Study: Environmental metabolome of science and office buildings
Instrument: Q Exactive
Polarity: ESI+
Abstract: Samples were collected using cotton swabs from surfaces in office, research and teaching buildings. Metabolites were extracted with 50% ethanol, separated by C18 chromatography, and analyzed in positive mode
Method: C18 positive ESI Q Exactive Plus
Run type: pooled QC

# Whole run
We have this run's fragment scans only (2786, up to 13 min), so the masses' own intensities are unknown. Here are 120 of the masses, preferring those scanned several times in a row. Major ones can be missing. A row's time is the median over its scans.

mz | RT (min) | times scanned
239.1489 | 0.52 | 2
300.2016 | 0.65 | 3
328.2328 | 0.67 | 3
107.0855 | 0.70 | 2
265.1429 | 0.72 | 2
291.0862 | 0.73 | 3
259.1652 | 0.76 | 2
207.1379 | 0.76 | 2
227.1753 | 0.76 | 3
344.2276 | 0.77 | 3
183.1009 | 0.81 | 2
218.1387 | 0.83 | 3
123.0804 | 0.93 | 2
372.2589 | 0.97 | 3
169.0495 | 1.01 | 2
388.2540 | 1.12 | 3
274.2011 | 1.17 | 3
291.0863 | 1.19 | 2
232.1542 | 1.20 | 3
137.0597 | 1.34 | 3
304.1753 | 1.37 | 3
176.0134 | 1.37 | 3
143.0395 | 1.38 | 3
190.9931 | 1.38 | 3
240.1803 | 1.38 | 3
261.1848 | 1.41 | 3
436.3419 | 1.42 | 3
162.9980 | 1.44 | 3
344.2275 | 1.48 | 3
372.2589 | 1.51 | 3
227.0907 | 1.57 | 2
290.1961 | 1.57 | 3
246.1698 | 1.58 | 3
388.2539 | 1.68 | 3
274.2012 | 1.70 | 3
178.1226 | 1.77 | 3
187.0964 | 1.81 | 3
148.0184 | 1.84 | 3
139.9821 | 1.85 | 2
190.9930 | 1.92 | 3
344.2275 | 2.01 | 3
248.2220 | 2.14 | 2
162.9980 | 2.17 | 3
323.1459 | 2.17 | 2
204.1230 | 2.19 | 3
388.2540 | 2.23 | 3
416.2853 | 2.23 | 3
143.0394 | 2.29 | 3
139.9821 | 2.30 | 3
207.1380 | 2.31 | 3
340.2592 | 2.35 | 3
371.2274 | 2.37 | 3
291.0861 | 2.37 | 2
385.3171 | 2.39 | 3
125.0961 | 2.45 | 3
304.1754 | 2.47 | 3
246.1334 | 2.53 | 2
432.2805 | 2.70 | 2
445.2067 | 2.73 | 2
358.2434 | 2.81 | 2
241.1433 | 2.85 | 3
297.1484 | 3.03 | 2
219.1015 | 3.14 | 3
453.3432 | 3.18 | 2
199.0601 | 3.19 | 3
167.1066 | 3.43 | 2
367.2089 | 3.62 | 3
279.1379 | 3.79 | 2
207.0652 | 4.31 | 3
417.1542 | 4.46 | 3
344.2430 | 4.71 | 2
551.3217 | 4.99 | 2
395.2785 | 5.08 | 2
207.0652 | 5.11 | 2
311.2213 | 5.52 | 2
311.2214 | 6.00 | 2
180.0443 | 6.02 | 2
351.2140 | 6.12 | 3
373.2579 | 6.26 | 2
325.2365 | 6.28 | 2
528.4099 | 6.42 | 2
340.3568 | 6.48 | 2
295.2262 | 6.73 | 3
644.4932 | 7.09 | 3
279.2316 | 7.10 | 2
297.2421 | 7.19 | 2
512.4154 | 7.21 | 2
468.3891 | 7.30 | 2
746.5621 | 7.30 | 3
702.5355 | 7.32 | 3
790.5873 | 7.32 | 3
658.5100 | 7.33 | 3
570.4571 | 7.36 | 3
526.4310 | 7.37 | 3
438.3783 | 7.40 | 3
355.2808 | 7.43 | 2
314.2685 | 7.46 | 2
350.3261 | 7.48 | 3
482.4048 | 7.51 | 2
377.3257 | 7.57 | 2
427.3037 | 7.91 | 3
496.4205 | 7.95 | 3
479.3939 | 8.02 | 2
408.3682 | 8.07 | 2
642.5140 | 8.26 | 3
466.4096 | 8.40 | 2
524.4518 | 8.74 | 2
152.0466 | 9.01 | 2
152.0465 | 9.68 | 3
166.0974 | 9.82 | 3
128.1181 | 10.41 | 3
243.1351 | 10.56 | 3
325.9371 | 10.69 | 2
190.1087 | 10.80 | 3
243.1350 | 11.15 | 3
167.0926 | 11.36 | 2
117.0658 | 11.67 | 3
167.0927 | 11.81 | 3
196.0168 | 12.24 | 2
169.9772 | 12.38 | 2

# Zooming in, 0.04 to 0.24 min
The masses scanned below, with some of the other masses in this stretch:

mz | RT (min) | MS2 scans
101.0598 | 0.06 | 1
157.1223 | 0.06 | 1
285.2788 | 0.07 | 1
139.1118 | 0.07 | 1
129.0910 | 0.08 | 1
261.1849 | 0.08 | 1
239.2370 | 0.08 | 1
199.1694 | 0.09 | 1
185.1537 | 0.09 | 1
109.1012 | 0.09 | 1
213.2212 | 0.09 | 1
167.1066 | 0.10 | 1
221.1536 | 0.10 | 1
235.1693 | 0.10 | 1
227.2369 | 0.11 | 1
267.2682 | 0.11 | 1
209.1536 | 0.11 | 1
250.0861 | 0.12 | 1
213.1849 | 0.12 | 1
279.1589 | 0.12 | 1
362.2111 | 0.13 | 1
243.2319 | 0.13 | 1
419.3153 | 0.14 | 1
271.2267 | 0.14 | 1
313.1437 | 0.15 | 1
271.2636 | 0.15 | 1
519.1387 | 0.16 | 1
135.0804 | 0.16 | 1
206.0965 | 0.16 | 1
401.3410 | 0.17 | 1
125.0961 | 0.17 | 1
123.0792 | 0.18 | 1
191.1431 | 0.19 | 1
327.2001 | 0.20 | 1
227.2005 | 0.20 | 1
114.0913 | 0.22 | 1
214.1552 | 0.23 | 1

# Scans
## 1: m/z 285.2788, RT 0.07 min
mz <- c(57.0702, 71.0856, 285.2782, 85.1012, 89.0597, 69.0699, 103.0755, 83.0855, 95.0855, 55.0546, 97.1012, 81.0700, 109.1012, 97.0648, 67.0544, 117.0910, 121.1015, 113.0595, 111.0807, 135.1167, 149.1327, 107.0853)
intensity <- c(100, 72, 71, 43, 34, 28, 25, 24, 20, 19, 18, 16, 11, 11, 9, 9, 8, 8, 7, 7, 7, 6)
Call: Tentatively the lipid FA 16:0 ethyl ester (C18H36O2, [M+H]+). (p = 0.53).
Peak assignments: 55.0546: C4H7+ | 57.0702: C4H9+ | 67.0544: C5H7+ | 69.0699: C5H9+ | 71.0856: C5H11+ | 81.0700: C6H9+ | 83.0855: C6H11+ | 85.1012: C6H13+ | 95.0855: C7H11+ | 97.0648: C6H9O+ | 97.1012: C7H13+ (loss of C11H24O2) | 103.0755: C5H11O2+ (loss of C13H26) | 107.0853: C8H11+ | 109.1012: C8H13+ | 111.0807: C7H11O+ | 117.0910: C6H13O2+ (loss of C12H24) | 121.1015: C9H13+ | 135.1167: C10H15+ | 149.1327: C11H17+ | 285.2782: C18H37O2+ precursor

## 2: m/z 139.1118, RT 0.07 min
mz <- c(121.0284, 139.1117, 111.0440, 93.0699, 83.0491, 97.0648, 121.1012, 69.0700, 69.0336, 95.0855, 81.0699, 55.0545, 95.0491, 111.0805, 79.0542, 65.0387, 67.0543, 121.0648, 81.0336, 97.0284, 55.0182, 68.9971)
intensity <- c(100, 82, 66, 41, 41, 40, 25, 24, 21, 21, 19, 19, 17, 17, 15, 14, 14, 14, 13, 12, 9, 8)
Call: The ion is C9H15O+. (p = 1.00).
Ranked candidates for C9H14O [M+H]+: 2,4-Nonadienal, CCCCC=CC=CC=O: 0.25 | something else: 0.75
Peak assignments: 55.0182: C3H3O+ (loss of C6H12) | 55.0545: C4H7+ (loss of C5H8O) | 65.0387: C5H5+ (loss of C4H10O) | 67.0543: C5H7+ (loss of C4H8O) | 69.0336: C4H5O+ (loss of C5H10) | 69.0700: C5H9+ (loss of C4H6O) | 79.0542: C6H7+ (loss of C3H8O) | 81.0336: C5H5O+ (loss of C4H10) | 81.0699: C6H9+ (loss of C3H6O) | 83.0491: C5H7O+ (loss of C4H8) | 93.0699: C7H9+ (loss of C2H6O) | 95.0491: C6H7O+ (loss of C3H8) | 95.0855: C7H11+ (loss of C2H4O) | 97.0648: C6H9O+ (loss of C3H6) | 111.0805: C7H11O+ (loss of C2H4) | 121.1012: C9H13+ (loss of H2O) | 139.1117: C9H15O+ precursor

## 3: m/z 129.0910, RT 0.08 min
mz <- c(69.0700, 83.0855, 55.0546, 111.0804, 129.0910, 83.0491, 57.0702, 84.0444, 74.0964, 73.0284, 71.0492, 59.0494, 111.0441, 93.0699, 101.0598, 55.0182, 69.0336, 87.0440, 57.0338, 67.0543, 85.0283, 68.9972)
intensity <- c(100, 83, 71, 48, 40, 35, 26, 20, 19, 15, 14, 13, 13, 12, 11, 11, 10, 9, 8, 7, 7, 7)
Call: C7H13O2+; most likely C7H12O2 as [M+H]+. No structure assigned. (p = 0.89).
Peak assignments: 55.0182: C3H3O+ (loss of C4H10O) | 55.0546: C4H7+ (loss of C3H6O2) | 57.0338: C3H5O+ (loss of C4H8O) | 57.0702: C4H9+ (loss of C3H4O2) | 59.0494: C3H7O+ (loss of C4H6O) | 67.0543: C5H7+ (loss of C2H6O2) | 69.0336: C4H5O+ (loss of C3H8O) | 69.0700: C5H9+ (loss of C2H4O2) | 71.0492: C4H7O+ (loss of C3H6O) | 73.0284: C3H5O2+ (loss of C4H8) | 83.0491: C5H7O+ (loss of C2H6O) | 83.0855: C6H11+ (loss of CH2O2) | 85.0283: C4H5O2+ (loss of C3H8) | 87.0440: C4H7O2+ (loss of C3H6) | 93.0699: C7H9+ (loss of 2 H2O) | 101.0598: C5H9O2+ (loss of C2H4) | 111.0804: C7H11O+ (loss of H2O) | 129.0910: C7H13O2+ precursor

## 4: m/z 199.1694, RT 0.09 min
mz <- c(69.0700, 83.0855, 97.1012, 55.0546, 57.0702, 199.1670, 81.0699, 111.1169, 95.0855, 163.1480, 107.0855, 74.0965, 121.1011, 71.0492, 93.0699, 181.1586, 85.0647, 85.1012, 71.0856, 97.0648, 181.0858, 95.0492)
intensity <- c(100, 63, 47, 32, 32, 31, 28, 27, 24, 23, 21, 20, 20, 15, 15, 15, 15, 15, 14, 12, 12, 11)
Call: The ion is C12H23O2+. (p = 1.00).
Peak assignments: 55.0546: C4H7+ (loss of C8H16O2) | 57.0702: C4H9+ (loss of C8H14O2) | 69.0700: C5H9+ (loss of C7H14O2) | 71.0492: C4H7O+ (loss of C8H16O) | 71.0856: C5H11+ (loss of C7H12O2) | 81.0699: C6H9+ (loss of C6H14O2) | 83.0855: C6H11+ (loss of C6H12O2) | 85.0647: C5H9O+ (loss of C7H14O) | 85.1012: C6H13+ (loss of C6H10O2) | 93.0699: C7H9+ | 95.0492: C6H7O+ | 95.0855: C7H11+ (loss of C5H12O2) | 97.0648: C6H9O+ (loss of C6H14O) | 97.1012: C7H13+ (loss of C5H10O2) | 107.0855: C8H11+ | 111.1169: C8H15+ (loss of C4H8O2) | 121.1011: C9H13+ | 163.1480: C12H19+ (loss of 2 H2O) | 181.1586: C12H21O+ (loss of H2O) | 199.1670: C12H23O2+ precursor

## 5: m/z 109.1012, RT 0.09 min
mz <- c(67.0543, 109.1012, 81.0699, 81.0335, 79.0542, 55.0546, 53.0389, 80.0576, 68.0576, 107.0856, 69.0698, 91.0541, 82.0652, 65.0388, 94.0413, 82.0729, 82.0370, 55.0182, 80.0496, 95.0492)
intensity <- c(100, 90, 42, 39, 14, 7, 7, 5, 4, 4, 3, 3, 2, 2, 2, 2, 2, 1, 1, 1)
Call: The ion is C8H13+. (p = 1.00).
Peak assignments: 53.0389: C4H5+ (loss of C4H8) | 55.0546: C4H7+ (loss of C4H6) | 67.0543: C5H7+ (loss of C3H6) | 79.0542: C6H7+ (loss of C2H6) | 81.0699: C6H9+ (loss of C2H4) | 109.1012: C8H13+ precursor

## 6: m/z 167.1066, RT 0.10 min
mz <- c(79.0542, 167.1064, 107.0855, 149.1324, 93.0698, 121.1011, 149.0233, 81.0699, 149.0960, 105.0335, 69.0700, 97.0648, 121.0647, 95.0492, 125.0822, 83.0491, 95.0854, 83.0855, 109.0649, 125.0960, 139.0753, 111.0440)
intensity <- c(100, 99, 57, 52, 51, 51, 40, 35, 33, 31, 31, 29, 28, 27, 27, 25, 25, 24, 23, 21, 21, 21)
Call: The ion is C10H15O2+. (p = 0.98).
Peak assignments: 69.0700: C5H9+ (loss of C5H6O2) | 79.0542: C6H7+ (loss of C4H8O2) | 81.0699: C6H9+ (loss of C4H6O2) | 83.0491: C5H7O+ (loss of C5H8O) | 83.0855: C6H11+ (loss of C4H4O2) | 93.0698: C7H9+ (loss of C3H6O2) | 95.0492: C6H7O+ (loss of C4H8O) | 95.0854: C7H11+ (loss of C3H4O2) | 97.0648: C6H9O+ (loss of C4H6O) | 105.0335: C7H5O+ | 107.0855: C8H11+ (loss of C2H4O2) | 109.0649: C7H9O+ (loss of C3H6O) | 111.0440: C6H7O2+ (loss of C4H8) | 121.0647: C8H9O+ (loss of C2H6O) | 121.1011: C9H13+ (loss of CH2O2) | 125.0960: C8H13O+ (loss of C2H2O) | 139.0753: C8H11O2+ (loss of C2H4) | 149.0960: C10H13O+ (loss of H2O) | 167.1064: C10H15O2+ precursor

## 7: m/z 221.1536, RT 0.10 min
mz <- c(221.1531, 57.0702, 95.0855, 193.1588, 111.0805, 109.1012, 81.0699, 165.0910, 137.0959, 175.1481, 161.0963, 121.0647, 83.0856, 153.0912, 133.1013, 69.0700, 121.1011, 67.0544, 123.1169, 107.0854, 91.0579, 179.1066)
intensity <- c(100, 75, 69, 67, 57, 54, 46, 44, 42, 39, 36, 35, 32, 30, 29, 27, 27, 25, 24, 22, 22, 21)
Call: The ion is C14H21O2+. (p = 1.00).
Peak assignments: 57.0702: C4H9+ (loss of C10H12O2) | 67.0544: C5H7+ (loss of C9H14O2) | 69.0700: C5H9+ (loss of C9H12O2) | 81.0699: C6H9+ (loss of C8H12O2) | 83.0856: C6H11+ (loss of C8H10O2) | 95.0855: C7H11+ (loss of C7H10O2) | 107.0854: C8H11+ (loss of C6H10O2) | 109.1012: C8H13+ (loss of C6H8O2) | 111.0805: C7H11O+ (loss of C7H10O) | 121.0647: C8H9O+ (loss of C6H12O) | 121.1011: C9H13+ (loss of C5H8O2) | 123.1169: C9H15+ (loss of C5H6O2) | 133.1013: C10H13+ (loss of C4H8O2) | 137.0959: C9H13O+ (loss of C5H8O) | 153.0912: C9H13O2+ (loss of C5H8) | 161.0963: C11H13O+ (loss of C3H8O) | 165.0910: C10H13O2+ (loss of C4H8) | 175.1481: C13H19+ (loss of CH2O2) | 179.1066: C11H15O2+ (loss of C3H6) | 193.1588: C13H21O+ (loss of CO) | 221.1531: C14H21O2+ precursor

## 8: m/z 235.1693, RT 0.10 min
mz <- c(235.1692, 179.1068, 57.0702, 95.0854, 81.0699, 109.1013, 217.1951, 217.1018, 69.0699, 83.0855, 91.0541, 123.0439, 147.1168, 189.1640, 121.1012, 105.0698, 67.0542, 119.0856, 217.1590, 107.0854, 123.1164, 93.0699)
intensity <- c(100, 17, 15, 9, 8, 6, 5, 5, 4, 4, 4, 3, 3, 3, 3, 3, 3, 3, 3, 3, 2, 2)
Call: C15H23O2+; most likely C15H22O2 as [M+H]+. No structure assigned. (p = 0.95).
Ranked candidates for C15H22O2 [M+H]+: 3,5-Ditert-butyl-4-hydroxybenzaldehyde, CC(C)(C)c1cc(C=O)cc(C(C)(C)C)c1O: 0.11 | 3,5-Di-tert-butylsalicylaldehyde, CC(C)(C)c1cc(C=O)c(O)c(C(C)(C)C)c1: 0.11 | 3,5-Di-tert-butylbenzoic acid, CC(C)(C)c1cc(C(=O)O)cc(C(C)(C)C)c1: 0.04 | something else: 0.74
Peak assignments: 57.0702: C4H9+ (loss of C11H14O2) | 67.0542: C5H7+ (loss of C10H16O2) | 69.0699: C5H9+ (loss of C10H14O2) | 81.0699: C6H9+ (loss of C9H14O2) | 83.0855: C6H11+ (loss of C9H12O2) | 91.0541: C7H7+ (loss of C8H16O2) | 93.0699: C7H9+ (loss of C8H14O2) | 95.0854: C7H11+ (loss of C8H12O2) | 105.0698: C8H9+ (loss of C7H14O2) | 107.0854: C8H11+ (loss of C7H12O2) | 109.1013: C8H13+ (loss of C7H10O2) | 119.0856: C9H11+ (loss of C6H12O2) | 121.1012: C9H13+ (loss of C6H10O2) | 123.0439: C7H7O2+ (loss of C8H16) | 123.1164: C9H15+ (loss of C6H8O2) | 147.1168: C11H15+ (loss of C4H8O2) | 179.1068: C11H15O2+ (loss of C4H8) | 189.1640: C14H21+ (loss of CH2O2) | 217.1590: C15H21O+ (loss of H2O) | 235.1692: C15H23O2+ precursor

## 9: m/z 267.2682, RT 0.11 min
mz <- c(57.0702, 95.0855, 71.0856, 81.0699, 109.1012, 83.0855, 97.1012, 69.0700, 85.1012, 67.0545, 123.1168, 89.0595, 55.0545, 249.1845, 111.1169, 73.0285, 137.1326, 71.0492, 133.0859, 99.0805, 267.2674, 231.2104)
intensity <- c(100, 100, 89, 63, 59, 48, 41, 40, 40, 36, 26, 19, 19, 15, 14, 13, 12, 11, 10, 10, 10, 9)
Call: Elutes with scan 1, and together they fit one molecule, C18H36O2, as [M+H]+ there and [M+H-H2O]+ here. The ion is then C18H35O+.
Ranked candidates for C18H34O [M+H]+: octadec-1-yn-3-ol, C#CC(O)CCCCCCCCCCCCCCC: 0.05 | octadec-1-en-5-one, C=CCCC(=O)CCCCCCCCCCCCC: 0.05 | octadec-17-en-6-one, C=CCCCCCCCCCCC(=O)CCCCC: 0.04 | something else: 0.86
Peak assignments: 55.0545: C4H7+ | 57.0702: C4H9+ | 67.0545: C5H7+ | 69.0700: C5H9+ (loss of C13H26O) | 71.0492: C4H7O+ (loss of C14H28) | 71.0856: C5H11+ (loss of C13H24O) | 81.0699: C6H9+ (loss of C12H26O) | 83.0855: C6H11+ (loss of C12H24O) | 85.1012: C6H13+ (loss of C12H22O) | 95.0855: C7H11+ (loss of C11H24O) | 97.1012: C7H13+ (loss of C11H22O) | 99.0805: C6H11O+ (loss of C12H24) | 109.1012: C8H13+ (loss of C10H22O) | 111.1169: C8H15+ (loss of C10H20O) | 123.1168: C9H15+ (loss of C9H20O) | 137.1326: C10H17+ (loss of C8H18O) | 267.2674: C18H35O+ precursor

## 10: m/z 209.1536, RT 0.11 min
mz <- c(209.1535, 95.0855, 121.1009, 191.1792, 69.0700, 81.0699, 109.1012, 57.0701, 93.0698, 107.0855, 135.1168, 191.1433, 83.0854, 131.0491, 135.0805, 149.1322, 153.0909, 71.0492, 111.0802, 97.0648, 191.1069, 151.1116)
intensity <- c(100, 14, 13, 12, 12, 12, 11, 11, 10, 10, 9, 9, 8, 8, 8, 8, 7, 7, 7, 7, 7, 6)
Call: The ion is C13H21O2+. (p = 1.00).
Peak assignments: 57.0701: C4H9+ (loss of C9H12O2) | 69.0700: C5H9+ (loss of C8H12O2) | 71.0492: C4H7O+ (loss of C9H14O) | 81.0699: C6H9+ (loss of C7H12O2) | 83.0854: C6H11+ (loss of C7H10O2) | 93.0698: C7H9+ (loss of C6H12O2) | 95.0855: C7H11+ (loss of C6H10O2) | 97.0648: C6H9O+ (loss of C7H12O) | 107.0855: C8H11+ (loss of C5H10O2) | 109.1012: C8H13+ (loss of C5H8O2) | 111.0802: C7H11O+ (loss of C6H10O) | 121.1009: C9H13+ (loss of C4H8O2) | 135.0805: C9H11O+ (loss of C4H10O) | 135.1168: C10H15+ (loss of C3H6O2) | 149.1322: C11H17+ (loss of C2H4O2) | 151.1116: C10H15O+ (loss of C3H6O) | 153.0909: C9H13O2+ (loss of C4H8) | 191.1433: C13H19O+ (loss of H2O) | 209.1535: C13H21O2+ precursor

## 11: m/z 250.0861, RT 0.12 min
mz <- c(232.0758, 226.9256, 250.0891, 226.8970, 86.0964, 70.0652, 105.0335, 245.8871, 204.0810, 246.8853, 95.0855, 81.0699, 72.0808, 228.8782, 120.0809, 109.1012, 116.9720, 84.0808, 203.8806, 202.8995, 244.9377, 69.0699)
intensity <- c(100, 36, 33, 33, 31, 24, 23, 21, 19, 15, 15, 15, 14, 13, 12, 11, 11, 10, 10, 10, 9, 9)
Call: The ion is C16H12NO2+.

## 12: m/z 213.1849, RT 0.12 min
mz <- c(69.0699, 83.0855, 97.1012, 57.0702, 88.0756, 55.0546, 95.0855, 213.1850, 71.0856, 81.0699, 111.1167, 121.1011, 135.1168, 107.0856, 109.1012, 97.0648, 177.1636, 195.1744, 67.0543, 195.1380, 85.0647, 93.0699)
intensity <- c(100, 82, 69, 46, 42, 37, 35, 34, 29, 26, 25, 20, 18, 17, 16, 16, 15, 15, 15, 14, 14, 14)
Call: The ion is C13H25O2+. (p = 0.99).
Peak assignments: 55.0546: C4H7+ (loss of C9H18O2) | 57.0702: C4H9+ (loss of C9H16O2) | 67.0543: C5H7+ (loss of C8H18O2) | 69.0699: C5H9+ (loss of C8H16O2) | 71.0856: C5H11+ (loss of C8H14O2) | 81.0699: C6H9+ (loss of C7H16O2) | 83.0855: C6H11+ (loss of C7H14O2) | 85.0647: C5H9O+ (loss of C8H16O) | 93.0699: C7H9+ | 95.0855: C7H11+ (loss of C6H14O2) | 97.0648: C6H9O+ (loss of C7H16O) | 97.1012: C7H13+ (loss of C6H12O2) | 107.0856: C8H11+ | 109.1012: C8H13+ (loss of C5H12O2) | 111.1167: C8H15+ (loss of C5H10O2) | 135.1168: C10H15+ | 177.1636: C13H21+ (loss of 2 H2O) | 195.1744: C13H23O+ (loss of H2O) | 213.1850: C13H25O2+ precursor

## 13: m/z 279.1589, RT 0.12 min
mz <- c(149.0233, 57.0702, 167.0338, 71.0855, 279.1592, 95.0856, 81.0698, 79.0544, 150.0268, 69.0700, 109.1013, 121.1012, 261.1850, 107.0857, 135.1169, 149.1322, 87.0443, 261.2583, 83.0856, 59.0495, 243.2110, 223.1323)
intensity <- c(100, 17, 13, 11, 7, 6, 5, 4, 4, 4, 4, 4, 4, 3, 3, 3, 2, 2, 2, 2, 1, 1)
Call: C16H23O4+; most likely C16H22O4 as [M+H]+. No structure assigned. (p = 0.92). Likely class: Benzene and substituted derivatives.
Ranked candidates for C16H22O4 [M+H]+: 2-O-pentan-2-yl 1-O-propyl benzene-1,2-dicarboxylate, CCCOC(=O)c1ccccc1C(=O)OC(C)CCC: 0.04 | Dibutyl phthalate, CCCCOC(=O)c1ccccc1C(=O)OCCCC: 0.04 | Diisobutyl phthalate, CC(C)COC(=O)c1ccccc1C(=O)OCC(C)C: 0.03 | something else: 0.89
Peak assignments: 57.0702: C4H9+ | 69.0700: C5H9+ | 71.0855: C5H11+ | 79.0544: C6H7+ | 81.0698: C6H9+ (loss of C10H14O4) | 95.0856: C7H11+ (loss of C9H12O4) | 109.1013: C8H13+ (loss of C8H10O4) | 149.0233: C8H5O3+ (loss of C8H18O) | 167.0338: C8H7O4+ (loss of C8H16) | 279.1592: C16H23O4+ precursor

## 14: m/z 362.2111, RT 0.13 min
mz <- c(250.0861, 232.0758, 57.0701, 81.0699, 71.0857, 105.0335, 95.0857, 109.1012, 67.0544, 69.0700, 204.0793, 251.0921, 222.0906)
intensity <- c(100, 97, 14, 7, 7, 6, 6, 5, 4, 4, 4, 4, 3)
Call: Octocrylene, C24H27NO2, [M+H]+, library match (level 2). SMILES CCCCC(CC)COC(=O)C(C#N)=C(c1ccccc1)c1ccccc1.
Peak assignments: 57.0701: C4H9+ (*CCCC) | 71.0857: C5H11+ | 105.0335: C7H5O+ | 222.0906: C15H12NO+ (loss of C9H16O) | 232.0758: C16H10NO+ (*C(=O)C(C#N)=C(c1ccccc1)c1ccccc1) | 250.0861: C16H12NO2+ (*OC(=O)C(C#N)=C(c1ccccc1)c1ccccc1)

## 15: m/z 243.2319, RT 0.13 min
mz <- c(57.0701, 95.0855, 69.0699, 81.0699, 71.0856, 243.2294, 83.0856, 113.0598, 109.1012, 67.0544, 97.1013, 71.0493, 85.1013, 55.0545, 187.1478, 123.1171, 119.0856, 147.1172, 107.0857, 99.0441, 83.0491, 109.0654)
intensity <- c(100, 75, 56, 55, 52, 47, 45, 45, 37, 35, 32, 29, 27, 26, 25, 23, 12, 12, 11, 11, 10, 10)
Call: C15H31O2+; most likely C15H30O2 as [M+H]+. No structure assigned. (p = 0.94).
Ranked candidates for C15H30O2 [M+H]+: Pentadecanoic acid, CCCCCCCCCCCCCCC(=O)O: 0.12 | Methyl tetradecanoate, CCCCCCCCCCCCCC(=O)OC: 0.04 | something else: 0.84
Peak assignments: 55.0545: C4H7+ (loss of C11H24O2) | 57.0701: C4H9+ (loss of C11H22O2) | 67.0544: C5H7+ | 69.0699: C5H9+ (loss of C10H22O2) | 71.0493: C4H7O+ (loss of C11H24O) | 71.0856: C5H11+ (loss of C10H20O2) | 81.0699: C6H9+ | 83.0491: C5H7O+ | 83.0856: C6H11+ (loss of C9H20O2) | 85.1013: C6H13+ (loss of C9H18O2) | 95.0855: C7H11+ | 97.1013: C7H13+ (loss of C8H18O2) | 107.0857: C8H11+ | 109.1012: C8H13+ | 123.1171: C9H15+ | 243.2294: C15H31O2+ precursor

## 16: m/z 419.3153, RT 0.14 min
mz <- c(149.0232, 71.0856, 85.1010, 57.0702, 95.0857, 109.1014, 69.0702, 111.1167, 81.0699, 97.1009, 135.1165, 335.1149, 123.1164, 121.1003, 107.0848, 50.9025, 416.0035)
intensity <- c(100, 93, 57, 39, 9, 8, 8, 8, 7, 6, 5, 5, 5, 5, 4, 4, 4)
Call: The ion is C26H43O4+. (p = 1.00).
Peak assignments: 57.0702: C4H9+ | 69.0702: C5H9+ | 71.0856: C5H11+ | 81.0699: C6H9+ | 85.1010: C6H13+ | 95.0857: C7H11+ | 97.1009: C7H13+ | 107.0848: C8H11+ | 109.1014: C8H13+ | 111.1167: C8H15+ | 121.1003: C9H13+ | 123.1164: C9H15+ | 135.1165: C10H15+ | 149.0232: C8H5O3+

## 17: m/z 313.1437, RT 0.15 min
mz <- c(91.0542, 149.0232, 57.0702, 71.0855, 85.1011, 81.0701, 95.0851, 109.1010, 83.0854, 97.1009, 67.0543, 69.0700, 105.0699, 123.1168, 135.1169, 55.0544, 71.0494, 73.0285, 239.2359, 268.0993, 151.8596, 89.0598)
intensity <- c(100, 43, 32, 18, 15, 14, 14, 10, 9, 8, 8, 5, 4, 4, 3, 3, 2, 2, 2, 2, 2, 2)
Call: Tentatively Benzyl butyl phthalate, CCCCOC(=O)c1ccccc1C(=O)OCc1ccccc1 or a related isomer (C19H20O4, [M+H]+). (p = 0.69). Likely class: Benzene and substituted derivatives. A better scan would help confirm this.
Ranked candidates for C19H20O4 [M+H]+: Benzyl butyl phthalate, CCCCOC(=O)c1ccccc1C(=O)OCc1ccccc1: 0.29 | something else: 0.71
Peak assignments: 57.0702: C4H9+ | 67.0543: C5H7+ | 69.0700: C5H9+ | 71.0855: C5H11+ | 81.0701: C6H9+ | 83.0854: C6H11+ | 85.1011: C6H13+ | 91.0542: C7H7+ | 95.0851: C7H11+ | 97.1009: C7H13+ | 109.1010: C8H13+ | 149.0232: C8H5O3+ (loss of C11H16O)

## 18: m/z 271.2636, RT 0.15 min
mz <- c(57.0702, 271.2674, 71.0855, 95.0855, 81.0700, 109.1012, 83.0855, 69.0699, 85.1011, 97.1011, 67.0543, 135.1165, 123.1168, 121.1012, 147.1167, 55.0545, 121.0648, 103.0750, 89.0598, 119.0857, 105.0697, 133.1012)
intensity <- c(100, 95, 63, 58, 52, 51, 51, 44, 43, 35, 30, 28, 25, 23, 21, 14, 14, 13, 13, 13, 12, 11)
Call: Formula candidates: C17H35O2+, score 0.66. The first would be C17H34O2 as [M+H]+. If C17H35O2+: fragment formulas: 135.1165 C10H15+, 123.1168 C9H15+, 121.1012 C9H13+, 109.1012 C8H13+, 103.0750 C5H11O2+, 97.1011 C7H13+, 95.0855 C7H11+, 85.1011 C6H13+, 83.0855 C6H11+, 81.0700 C6H9+, 71.0855 C5H11+, 69.0699 C5H9+, 67.0543 C5H7+, 57.0702 C4H9+, 55.0545 C4H7+. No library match.

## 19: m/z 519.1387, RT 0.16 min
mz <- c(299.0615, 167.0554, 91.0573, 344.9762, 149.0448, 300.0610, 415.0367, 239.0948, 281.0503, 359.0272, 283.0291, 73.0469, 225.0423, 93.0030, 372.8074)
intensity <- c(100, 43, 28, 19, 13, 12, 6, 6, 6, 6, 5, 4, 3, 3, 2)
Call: Likely siloxane background ion. (p = 0.95)

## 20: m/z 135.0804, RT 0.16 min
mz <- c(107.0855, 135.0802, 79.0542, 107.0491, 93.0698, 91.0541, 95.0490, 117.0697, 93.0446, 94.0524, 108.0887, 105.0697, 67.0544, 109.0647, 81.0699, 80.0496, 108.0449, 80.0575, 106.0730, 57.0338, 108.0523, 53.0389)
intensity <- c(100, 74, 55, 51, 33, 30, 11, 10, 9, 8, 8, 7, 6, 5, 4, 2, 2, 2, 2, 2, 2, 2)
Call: The ion is C9H11O+. (p = 1.00).
Peak assignments: 67.0544: C5H7+ (loss of C4H4O) | 79.0542: C6H7+ (loss of C3H4O) | 81.0699: C6H9+ (loss of C3H2O) | 91.0541: C7H7+ (loss of C2H4O) | 93.0698: C7H9+ (loss of C2H2O) | 95.0490: C6H7O+ (loss of C3H4) | 105.0697: C8H9+ (loss of CH2O) | 107.0491: C7H7O+ (loss of C2H4) | 107.0855: C8H11+ (loss of CO) | 109.0647: C7H9O+ (loss of C2H2) | 117.0697: C9H9+ (loss of H2O) | 135.0802: C9H11O+ precursor

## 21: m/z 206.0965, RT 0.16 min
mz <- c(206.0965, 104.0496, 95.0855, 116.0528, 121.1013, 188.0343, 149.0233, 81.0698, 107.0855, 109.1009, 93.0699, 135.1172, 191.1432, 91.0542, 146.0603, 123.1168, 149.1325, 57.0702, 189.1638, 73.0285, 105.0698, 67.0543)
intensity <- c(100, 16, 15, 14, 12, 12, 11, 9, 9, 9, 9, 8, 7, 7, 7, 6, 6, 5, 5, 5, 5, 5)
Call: Tentative composition C15H12N+. This spectrum alone may not be enough to confirm it.

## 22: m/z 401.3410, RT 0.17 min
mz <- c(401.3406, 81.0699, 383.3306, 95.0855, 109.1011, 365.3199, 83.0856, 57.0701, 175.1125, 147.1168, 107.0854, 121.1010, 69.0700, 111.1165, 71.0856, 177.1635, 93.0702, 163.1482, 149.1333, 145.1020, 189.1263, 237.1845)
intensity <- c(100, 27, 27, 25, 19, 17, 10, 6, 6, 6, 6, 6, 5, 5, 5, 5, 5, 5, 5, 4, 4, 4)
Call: The ion is C27H45O2+. (p = 1.00).
Peak assignments: 57.0701: C4H9+ | 69.0700: C5H9+ | 71.0856: C5H11+ | 81.0699: C6H9+ | 83.0856: C6H11+ | 93.0702: C7H9+ | 95.0855: C7H11+ | 107.0854: C8H11+ | 109.1011: C8H13+ | 111.1165: C8H15+ | 121.1010: C9H13+ | 145.1020: C11H13+ | 147.1168: C11H15+ | 149.1333: C11H17+ | 163.1482: C12H19+ | 175.1125: C12H15O+ | 177.1635: C13H21+ | 237.1845: C15H25O2+ (loss of C12H20) | 365.3199: C27H41+ (loss of 2 H2O) | 383.3306: C27H43O+ (loss of H2O) | 401.3406: C27H45O2+ precursor

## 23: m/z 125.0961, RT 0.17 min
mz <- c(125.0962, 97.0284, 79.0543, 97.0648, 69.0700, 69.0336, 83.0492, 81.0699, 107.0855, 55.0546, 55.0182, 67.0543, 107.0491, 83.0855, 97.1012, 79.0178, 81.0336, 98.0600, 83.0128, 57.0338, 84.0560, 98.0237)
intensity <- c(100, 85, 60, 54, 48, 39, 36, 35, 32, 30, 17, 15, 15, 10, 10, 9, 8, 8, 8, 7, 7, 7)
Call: The ion is C8H13O+. Possibly formed in the source. (p = 0.99).
Peak assignments: 55.0182: C3H3O+ (loss of C5H10) | 55.0546: C4H7+ (loss of C4H6O) | 57.0338: C3H5O+ (loss of C5H8) | 67.0543: C5H7+ (loss of C3H6O) | 69.0336: C4H5O+ (loss of C4H8) | 69.0700: C5H9+ (loss of C3H4O) | 79.0543: C6H7+ (loss of C2H6O) | 81.0336: C5H5O+ (loss of C3H8) | 81.0699: C6H9+ (loss of C2H4O) | 83.0492: C5H7O+ (loss of C3H6) | 83.0855: C6H11+ (loss of C2H2O) | 97.0648: C6H9O+ (loss of C2H4) | 97.1012: C7H13+ (loss of CO) | 107.0855: C8H11+ (loss of H2O) | 125.0962: C8H13O+ precursor

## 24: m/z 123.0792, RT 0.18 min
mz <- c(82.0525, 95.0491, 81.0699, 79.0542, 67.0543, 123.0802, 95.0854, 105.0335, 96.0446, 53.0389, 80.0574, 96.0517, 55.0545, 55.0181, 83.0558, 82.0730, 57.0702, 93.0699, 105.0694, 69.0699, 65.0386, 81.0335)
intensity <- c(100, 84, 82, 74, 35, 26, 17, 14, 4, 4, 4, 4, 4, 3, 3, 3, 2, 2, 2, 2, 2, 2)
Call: The ion is C8H11O+. (p = 0.92).
Peak assignments: 53.0389: C4H5+ (loss of C4H6O) | 67.0543: C5H7+ (loss of C3H4O) | 79.0542: C6H7+ (loss of C2H4O) | 81.0699: C6H9+ (loss of C2H2O) | 95.0491: C6H7O+ (loss of C2H4) | 95.0854: C7H11+ (loss of CO) | 123.0802: C8H11O+ precursor

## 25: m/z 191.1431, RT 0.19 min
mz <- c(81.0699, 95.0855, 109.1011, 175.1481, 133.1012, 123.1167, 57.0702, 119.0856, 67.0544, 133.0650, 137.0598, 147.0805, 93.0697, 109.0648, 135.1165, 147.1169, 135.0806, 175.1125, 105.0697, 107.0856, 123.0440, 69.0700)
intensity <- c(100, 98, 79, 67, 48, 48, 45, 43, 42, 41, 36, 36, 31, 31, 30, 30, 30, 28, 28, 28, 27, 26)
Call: The ion is C13H19O+. (p = 0.96).
Peak assignments: 57.0702: C4H9+ (loss of C9H10O) | 67.0544: C5H7+ (loss of C8H12O) | 69.0700: C5H9+ (loss of C8H10O) | 81.0699: C6H9+ (loss of C7H10O) | 93.0697: C7H9+ (loss of C6H10O) | 95.0855: C7H11+ (loss of C6H8O) | 105.0697: C8H9+ (loss of C5H10O) | 107.0856: C8H11+ (loss of C5H8O) | 109.0648: C7H9O+ (loss of C6H10) | 109.1011: C8H13+ (loss of C5H6O) | 119.0856: C9H11+ (loss of C4H8O) | 123.1167: C9H15+ (loss of C4H4O) | 133.0650: C9H9O+ (loss of C4H10) | 133.1012: C10H13+ (loss of C3H6O) | 135.0806: C9H11O+ (loss of C4H8) | 135.1165: C10H15+ (loss of C3H4O) | 147.0805: C10H11O+ (loss of C3H8) | 147.1169: C11H15+ (loss of C2H4O) | 175.1125: C12H15O+ (loss of CH4)

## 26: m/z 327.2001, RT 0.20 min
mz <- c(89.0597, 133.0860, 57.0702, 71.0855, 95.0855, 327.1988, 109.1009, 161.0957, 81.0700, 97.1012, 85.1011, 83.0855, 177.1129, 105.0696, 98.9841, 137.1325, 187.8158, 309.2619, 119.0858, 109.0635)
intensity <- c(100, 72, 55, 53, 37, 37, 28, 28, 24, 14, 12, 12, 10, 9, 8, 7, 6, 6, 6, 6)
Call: Fragments with one fitting formula: 137.1325 C10H17+, 133.0860 C6H13O3+, 119.0858 C9H11+, 109.1009 C8H13+, 105.0696 C8H9+, 97.1012 C7H13+, 95.0855 C7H11+, 89.0597 C4H9O2+, 85.1011 C6H13+, 83.0855 C6H11+, 81.0700 C6H9+, 71.0855 C5H11+, 57.0702 C4H9+. Commonly read as 133.0860 (polyethylene glycol unit), 89.0597 (polyethylene glycol unit), though other structures fit. Formula candidates: C14H31O8+, score 0.21; C13H28N4NaO4+, score 0.08. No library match.

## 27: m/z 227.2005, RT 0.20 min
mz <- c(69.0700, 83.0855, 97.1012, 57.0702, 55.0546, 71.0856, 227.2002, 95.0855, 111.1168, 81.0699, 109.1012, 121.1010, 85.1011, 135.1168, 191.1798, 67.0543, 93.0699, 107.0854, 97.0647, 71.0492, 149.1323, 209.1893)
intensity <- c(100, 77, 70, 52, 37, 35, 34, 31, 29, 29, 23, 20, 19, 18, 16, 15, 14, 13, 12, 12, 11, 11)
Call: The ion is C14H27O2+. (p = 1.00).
Peak assignments: 55.0546: C4H7+ (loss of C10H20O2) | 57.0702: C4H9+ (loss of C10H18O2) | 67.0543: C5H7+ (loss of C9H20O2) | 69.0700: C5H9+ (loss of C9H18O2) | 71.0492: C4H7O+ (loss of C10H20O) | 71.0856: C5H11+ (loss of C9H16O2) | 81.0699: C6H9+ (loss of C8H18O2) | 83.0855: C6H11+ (loss of C8H16O2) | 85.1011: C6H13+ (loss of C8H14O2) | 93.0699: C7H9+ | 95.0855: C7H11+ (loss of C7H16O2) | 97.0647: C6H9O+ (loss of C8H18O) | 97.1012: C7H13+ (loss of C7H14O2) | 107.0854: C8H11+ | 109.1012: C8H13+ (loss of C6H14O2) | 111.1168: C8H15+ (loss of C6H12O2) | 121.1010: C9H13+ | 149.1323: C11H17+ | 191.1798: C14H23+ (loss of 2 H2O) | 209.1893: C14H25O+ (loss of H2O) | 227.2002: C14H27O2+ precursor

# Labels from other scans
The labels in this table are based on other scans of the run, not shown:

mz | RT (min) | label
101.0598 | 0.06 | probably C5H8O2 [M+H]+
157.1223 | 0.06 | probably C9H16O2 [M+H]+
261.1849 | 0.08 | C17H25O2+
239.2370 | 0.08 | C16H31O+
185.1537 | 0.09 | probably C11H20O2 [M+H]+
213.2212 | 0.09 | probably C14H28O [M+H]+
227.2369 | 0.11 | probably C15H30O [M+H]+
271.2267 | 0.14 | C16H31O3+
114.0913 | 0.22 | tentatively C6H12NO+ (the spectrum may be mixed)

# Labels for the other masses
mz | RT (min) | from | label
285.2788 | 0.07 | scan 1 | tentatively FA 16:0 ethyl ester, C18H36O2 [M+H]+
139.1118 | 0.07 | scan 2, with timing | probably [M+H-H2O]+ of the molecule that gives 157.1223 (C9H16O2)
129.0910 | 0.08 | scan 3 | probably C7H12O2 [M+H]+
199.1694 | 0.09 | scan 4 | C12H23O2+
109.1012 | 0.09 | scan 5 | C8H13+
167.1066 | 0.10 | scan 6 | C10H15O2+
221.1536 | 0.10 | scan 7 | C14H21O2+
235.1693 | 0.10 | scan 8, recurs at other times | probably C15H22O2 [M+H]+ (perhaps background, or a peak's tail)
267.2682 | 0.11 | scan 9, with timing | probably [M+H-H2O]+ of the molecule that gives 285.2788 (tentatively FA 16:0 ethyl ester)
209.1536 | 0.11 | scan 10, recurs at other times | C13H21O2+ (perhaps background, or a peak's tail)
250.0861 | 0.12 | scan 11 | probably C16H12NO2+
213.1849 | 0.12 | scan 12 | C13H25O2+
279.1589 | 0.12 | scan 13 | probably C16H22O4 [M+H]+
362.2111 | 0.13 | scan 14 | putatively Octocrylene, C24H27NO2 [M+H]+, usually a lab contaminant
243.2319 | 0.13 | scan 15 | probably C15H30O2 [M+H]+
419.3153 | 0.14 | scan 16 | C26H43O4+
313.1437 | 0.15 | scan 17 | tentatively Benzyl butyl phthalate or an isomer, C19H20O4 [M+H]+, usually a lab contaminant
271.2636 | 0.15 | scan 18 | no label
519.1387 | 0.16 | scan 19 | probably a siloxane background ion
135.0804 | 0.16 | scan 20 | C9H11O+
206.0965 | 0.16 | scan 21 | tentatively C15H12N+
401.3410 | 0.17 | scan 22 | C27H45O2+
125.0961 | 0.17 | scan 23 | C8H13O+
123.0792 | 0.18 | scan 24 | C8H11O+
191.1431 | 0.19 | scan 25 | C13H19O+
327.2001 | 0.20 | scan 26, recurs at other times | no label (perhaps background, or a peak's tail)
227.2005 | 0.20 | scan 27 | C14H27O2+
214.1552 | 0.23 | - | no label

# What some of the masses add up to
- At 0.06 min, 2 masses probably come from one molecule, C9H16O2: 157.1223 [M+H]+ and 139.1118 [M+H-H2O]+.
- At 0.07 min, 2 masses probably come from one molecule, tentatively FA 16:0 ethyl ester (C18H36O2): 285.2788 [M+H]+ and 267.2682 [M+H-H2O]+.